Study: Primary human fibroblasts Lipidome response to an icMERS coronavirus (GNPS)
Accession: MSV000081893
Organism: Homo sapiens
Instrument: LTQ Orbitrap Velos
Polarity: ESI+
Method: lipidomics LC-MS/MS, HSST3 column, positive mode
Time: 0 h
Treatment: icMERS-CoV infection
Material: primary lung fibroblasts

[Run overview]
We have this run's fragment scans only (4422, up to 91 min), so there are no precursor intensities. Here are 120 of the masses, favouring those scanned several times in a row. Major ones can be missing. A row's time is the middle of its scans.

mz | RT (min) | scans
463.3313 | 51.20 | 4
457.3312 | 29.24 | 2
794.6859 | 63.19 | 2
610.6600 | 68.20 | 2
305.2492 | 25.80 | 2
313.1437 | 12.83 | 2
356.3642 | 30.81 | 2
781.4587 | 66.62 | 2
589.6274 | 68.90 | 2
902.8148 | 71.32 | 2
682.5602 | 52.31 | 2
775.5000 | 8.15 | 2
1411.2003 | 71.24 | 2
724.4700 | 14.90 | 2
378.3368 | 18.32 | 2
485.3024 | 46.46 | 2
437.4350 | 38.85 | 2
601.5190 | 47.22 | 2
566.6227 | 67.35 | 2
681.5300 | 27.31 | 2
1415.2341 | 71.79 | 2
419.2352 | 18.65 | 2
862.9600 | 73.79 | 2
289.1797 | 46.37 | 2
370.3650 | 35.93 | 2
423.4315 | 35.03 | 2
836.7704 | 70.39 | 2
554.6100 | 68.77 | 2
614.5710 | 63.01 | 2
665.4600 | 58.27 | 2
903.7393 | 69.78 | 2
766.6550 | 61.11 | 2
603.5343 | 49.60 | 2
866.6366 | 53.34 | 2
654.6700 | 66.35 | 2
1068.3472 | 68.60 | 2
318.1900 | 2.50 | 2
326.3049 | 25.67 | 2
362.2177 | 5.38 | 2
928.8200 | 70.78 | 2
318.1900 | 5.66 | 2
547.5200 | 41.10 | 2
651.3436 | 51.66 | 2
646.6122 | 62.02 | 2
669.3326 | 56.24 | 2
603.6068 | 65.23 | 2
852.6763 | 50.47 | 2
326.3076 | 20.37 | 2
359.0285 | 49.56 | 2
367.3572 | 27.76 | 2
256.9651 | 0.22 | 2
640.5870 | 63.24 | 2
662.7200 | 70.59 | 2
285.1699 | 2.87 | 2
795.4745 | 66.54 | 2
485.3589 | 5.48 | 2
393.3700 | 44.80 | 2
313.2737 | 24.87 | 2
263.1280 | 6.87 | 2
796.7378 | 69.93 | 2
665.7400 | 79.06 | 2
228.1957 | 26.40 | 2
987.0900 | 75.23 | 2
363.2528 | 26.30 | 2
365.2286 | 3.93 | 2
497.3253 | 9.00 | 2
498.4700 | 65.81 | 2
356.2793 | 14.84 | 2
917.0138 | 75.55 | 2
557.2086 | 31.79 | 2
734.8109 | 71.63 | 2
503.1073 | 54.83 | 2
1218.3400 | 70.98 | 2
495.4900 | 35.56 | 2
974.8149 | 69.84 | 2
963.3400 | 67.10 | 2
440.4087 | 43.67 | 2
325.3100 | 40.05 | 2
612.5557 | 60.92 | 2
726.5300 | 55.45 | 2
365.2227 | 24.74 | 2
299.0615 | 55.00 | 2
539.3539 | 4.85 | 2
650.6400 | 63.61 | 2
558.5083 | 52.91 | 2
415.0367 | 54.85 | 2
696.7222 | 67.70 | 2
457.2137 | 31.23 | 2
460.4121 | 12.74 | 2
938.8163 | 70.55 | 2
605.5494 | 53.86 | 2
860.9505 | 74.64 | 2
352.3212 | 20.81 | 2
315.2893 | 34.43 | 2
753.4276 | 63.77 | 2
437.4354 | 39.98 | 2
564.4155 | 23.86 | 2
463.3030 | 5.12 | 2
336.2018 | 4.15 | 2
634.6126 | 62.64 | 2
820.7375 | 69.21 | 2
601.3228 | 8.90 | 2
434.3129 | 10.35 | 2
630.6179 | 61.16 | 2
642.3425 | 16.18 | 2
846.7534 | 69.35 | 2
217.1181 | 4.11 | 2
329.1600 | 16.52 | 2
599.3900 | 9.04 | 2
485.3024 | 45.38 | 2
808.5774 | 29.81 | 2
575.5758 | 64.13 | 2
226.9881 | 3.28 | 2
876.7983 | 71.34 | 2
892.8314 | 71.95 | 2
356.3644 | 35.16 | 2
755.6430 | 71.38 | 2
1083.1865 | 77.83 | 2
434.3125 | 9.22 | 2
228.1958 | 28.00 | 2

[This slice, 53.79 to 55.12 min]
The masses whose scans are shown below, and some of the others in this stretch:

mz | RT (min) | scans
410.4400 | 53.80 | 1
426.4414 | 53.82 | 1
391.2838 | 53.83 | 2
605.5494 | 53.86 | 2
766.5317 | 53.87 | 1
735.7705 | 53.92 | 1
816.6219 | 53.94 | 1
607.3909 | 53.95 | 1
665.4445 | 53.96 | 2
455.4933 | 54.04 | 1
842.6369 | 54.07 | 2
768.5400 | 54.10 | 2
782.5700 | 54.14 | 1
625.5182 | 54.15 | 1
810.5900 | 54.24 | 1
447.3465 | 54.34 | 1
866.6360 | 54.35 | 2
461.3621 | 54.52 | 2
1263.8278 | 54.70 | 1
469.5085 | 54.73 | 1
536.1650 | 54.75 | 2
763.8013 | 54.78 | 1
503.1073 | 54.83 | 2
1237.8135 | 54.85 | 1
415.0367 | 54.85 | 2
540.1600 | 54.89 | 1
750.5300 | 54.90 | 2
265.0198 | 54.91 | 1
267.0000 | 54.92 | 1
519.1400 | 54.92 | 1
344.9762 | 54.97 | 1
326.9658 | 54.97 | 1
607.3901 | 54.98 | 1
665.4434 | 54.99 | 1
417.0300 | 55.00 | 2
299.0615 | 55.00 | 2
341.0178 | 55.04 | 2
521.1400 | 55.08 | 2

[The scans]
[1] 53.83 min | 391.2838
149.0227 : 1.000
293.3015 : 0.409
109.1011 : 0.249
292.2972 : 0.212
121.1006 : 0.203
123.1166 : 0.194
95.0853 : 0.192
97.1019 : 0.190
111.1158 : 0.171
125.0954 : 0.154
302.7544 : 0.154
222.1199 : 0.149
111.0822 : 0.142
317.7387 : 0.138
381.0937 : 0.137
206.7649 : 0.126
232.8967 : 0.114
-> Tentatively Dioctyl Phthalate, CCCCCCCCOC(=O)c1ccccc1C(=O)OCCCCCCCC or a related isomer (C24H38O4, [M+H]+). Confidence 0.60. Class: Benzene and substituted derivatives.
Annotated peaks: 95.0853 C7H11+ | 97.1019 C7H13+ | 109.1011 C8H13+ | 111.1158 C8H15+ | 121.1006 C9H13+ | 123.1166 C9H15+ | 125.0954 C8H13O+ | 149.0227 C8H5O3+

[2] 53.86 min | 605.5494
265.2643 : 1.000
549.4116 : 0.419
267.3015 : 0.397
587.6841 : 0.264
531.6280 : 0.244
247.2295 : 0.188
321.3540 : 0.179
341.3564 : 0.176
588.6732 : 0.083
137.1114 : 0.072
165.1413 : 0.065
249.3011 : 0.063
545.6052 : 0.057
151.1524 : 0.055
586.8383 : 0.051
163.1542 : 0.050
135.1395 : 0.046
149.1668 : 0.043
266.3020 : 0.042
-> The ion is C39H73O4+. This scan alone may not settle the call.

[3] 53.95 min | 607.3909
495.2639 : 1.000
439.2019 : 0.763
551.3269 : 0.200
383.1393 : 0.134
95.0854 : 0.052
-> Likely formula C38H55O4P ([M+H]+, ion C38H56O4P+). Confidence 0.87. Class: Organic phosphoric acids and derivatives.
Annotated peaks: 95.0854 C7H11+ | 383.1393 C22H24O4P+ | 439.2019 C26H32O4P+ | 495.2639 C30H40O4P+ | 551.3269 C34H48O4P+ loss of C4H8
Ranked candidates for C38H55O4P [M+H]+: CC(C)(C)c1ccc(OP(=O)(Oc2ccc(C(C)(C)C)cc2C(C)(C)C)Oc2ccc(C(C)(C)C)cc2C(C)(C)C)cc1 (in silico) 0.16 | (2-tert-butylphenyl) bis(2,4-ditert-butylphenyl) phosphate, CC(C)(C)c1ccc(OP(=O)(Oc2ccccc2C(C)(C)C)Oc2ccc(C(C)(C)C)cc2C(C)(C)C)c(C(C)(C)C)c1 0.04 | none of these 0.80

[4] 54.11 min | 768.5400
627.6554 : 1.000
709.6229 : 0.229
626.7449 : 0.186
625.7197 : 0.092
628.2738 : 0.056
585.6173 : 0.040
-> Ion formula probably C43H77NO8P+. What was isolated is the M+2 isotope of that ion.

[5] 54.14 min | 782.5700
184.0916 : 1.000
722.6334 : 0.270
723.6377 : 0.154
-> Ion formula probably C44H81NO8P+. This scan alone may not settle the call. Some main peaks are unassigned, so the spectrum may be mixed.

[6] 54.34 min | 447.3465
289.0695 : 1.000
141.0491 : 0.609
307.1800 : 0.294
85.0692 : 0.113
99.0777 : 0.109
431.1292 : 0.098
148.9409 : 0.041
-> Ion formula probably C28H47O4+. This scan alone may not settle the call. Some main peaks are unassigned, so the spectrum may be mixed.

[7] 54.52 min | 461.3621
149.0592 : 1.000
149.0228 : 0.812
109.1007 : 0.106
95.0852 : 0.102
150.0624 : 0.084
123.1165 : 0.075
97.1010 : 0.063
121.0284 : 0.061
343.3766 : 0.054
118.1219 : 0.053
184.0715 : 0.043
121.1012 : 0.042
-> Ion formula probably C29H49O4+. This spectrum alone may not be enough to confirm it. Confidence 0.68.
Annotated peaks: 95.0852 C7H11+ | 97.1010 C7H13+ | 109.1007 C8H13+ | 121.0284 C7H5O2+ | 121.1012 C9H13+ | 123.1165 C9H15+ | 149.0228 C8H5O3+ | 149.0592 C9H9O2+

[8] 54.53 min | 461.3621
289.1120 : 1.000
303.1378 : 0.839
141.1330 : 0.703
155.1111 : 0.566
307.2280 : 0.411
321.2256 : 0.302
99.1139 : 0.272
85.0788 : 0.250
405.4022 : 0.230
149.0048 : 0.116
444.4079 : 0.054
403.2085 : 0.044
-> The ion is C29H49O4+. This scan alone may not settle the call. Some main peaks are unassigned, so the spectrum may be mixed.

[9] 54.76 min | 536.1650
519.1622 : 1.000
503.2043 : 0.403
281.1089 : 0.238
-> Likely siloxane background ion. This scan alone may not settle the call. Confidence 0.93.

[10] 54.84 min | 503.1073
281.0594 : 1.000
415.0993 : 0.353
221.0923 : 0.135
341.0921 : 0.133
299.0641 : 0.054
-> Likely siloxane background ion. This scan alone may not settle the call. Confidence 0.93.

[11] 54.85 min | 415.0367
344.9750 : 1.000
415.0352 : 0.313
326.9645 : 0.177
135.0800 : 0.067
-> Likely inorganic or metal-containing ion. This scan alone may not settle the call. Confidence 0.76.

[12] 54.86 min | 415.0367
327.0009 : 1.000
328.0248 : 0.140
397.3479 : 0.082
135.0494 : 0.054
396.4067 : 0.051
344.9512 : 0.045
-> Likely inorganic or metal-containing ion. This scan alone may not settle the call. Confidence 0.74.

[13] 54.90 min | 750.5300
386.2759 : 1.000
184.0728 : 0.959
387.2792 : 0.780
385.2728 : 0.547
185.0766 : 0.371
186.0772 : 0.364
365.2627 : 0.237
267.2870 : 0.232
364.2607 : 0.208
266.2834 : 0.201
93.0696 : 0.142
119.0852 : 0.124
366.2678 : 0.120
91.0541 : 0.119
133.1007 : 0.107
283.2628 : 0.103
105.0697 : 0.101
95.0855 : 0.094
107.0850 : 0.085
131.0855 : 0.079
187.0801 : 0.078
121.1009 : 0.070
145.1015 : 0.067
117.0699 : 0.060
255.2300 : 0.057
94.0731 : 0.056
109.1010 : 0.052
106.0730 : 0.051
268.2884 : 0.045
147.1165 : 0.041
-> By mass alone: 145.1015 C11H13+, 133.1007 C10H13+, 131.0855 C10H11+, 121.1009 C9H13+, 119.0852 C9H11+, 117.0699 C9H9+, 109.1010 C8H13+, 107.0850 C8H11+, 105.0697 C8H9+, 95.0855 C7H11+, 93.0696 C7H9+, 91.0541 C7H7+.

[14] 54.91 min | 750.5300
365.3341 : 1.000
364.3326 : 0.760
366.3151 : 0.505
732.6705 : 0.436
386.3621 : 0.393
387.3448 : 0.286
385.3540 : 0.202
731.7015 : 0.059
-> Tentative formulas, best first: C39H77NO10P+ 0.13.

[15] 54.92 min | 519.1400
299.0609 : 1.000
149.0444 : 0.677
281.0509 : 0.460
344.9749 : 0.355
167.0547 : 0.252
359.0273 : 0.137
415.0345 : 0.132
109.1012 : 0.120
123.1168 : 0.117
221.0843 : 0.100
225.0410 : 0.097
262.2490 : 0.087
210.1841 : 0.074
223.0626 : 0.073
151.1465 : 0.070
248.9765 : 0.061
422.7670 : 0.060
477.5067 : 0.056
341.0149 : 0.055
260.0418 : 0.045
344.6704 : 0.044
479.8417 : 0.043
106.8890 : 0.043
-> By mass alone: 123.1168 C9H15+, 109.1012 C8H13+.

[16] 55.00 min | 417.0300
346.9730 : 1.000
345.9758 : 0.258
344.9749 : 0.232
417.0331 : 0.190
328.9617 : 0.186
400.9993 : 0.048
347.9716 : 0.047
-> Likely inorganic or metal-containing ion. Confidence 0.80.

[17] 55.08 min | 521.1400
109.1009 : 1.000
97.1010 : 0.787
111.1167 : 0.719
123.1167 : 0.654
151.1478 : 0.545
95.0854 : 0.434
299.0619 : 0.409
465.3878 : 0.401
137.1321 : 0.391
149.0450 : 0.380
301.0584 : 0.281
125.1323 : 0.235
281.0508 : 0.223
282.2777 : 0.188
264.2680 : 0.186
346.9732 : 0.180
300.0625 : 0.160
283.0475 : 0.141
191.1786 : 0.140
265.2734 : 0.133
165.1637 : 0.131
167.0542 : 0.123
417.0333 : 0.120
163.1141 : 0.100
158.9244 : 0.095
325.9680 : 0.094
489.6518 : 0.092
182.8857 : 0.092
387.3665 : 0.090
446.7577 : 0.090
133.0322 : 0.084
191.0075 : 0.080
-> By mass alone: 165.1637 C12H21+, 151.1478 C11H19+, 137.1321 C10H17+, 125.1323 C9H17+, 123.1167 C9H15+, 111.1167 C8H15+, 109.1009 C8H13+, 97.1010 C7H13+, 95.0854 C7H11+.

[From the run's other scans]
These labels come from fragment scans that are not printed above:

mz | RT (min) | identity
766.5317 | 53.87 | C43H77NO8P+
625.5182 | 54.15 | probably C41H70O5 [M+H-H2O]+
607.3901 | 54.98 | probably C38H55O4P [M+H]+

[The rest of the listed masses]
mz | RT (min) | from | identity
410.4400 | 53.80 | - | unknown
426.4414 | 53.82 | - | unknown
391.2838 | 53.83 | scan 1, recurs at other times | tentatively Dioctyl Phthalate or an isomer, C24H38O4 [M+H]+, usually a lab contaminant (perhaps background, or a peak's tail)
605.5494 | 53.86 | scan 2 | probably C39H73O4+
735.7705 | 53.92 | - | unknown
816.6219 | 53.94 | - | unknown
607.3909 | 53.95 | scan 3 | probably C38H55O4P [M+H]+
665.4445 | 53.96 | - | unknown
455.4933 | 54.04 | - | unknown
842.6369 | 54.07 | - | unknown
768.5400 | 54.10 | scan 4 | perhaps an isotope peak of C43H77NO8P+
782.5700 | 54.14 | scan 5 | tentatively C44H81NO8P+ (the spectrum may be mixed)
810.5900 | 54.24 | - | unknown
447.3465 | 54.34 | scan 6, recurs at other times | tentatively C28H47O4+ (the spectrum may be mixed) (perhaps background, or a peak's tail)
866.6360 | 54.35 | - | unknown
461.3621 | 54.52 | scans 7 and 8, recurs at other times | tentatively C29H49O4+ (perhaps background, or a peak's tail)
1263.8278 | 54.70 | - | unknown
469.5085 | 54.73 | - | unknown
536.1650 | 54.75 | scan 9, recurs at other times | probably a siloxane background ion (perhaps background, or a peak's tail)
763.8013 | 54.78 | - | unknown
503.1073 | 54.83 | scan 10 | probably a siloxane background ion
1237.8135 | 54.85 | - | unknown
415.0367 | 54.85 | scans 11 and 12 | probably an inorganic or metal-containing ion
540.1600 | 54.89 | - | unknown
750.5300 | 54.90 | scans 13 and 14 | unknown
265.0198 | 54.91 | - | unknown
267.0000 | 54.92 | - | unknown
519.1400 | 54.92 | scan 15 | unknown
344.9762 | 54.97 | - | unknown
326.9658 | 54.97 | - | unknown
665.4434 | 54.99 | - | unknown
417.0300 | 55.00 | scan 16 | probably an inorganic or metal-containing ion
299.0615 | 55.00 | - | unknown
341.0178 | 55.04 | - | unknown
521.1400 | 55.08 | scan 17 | unknown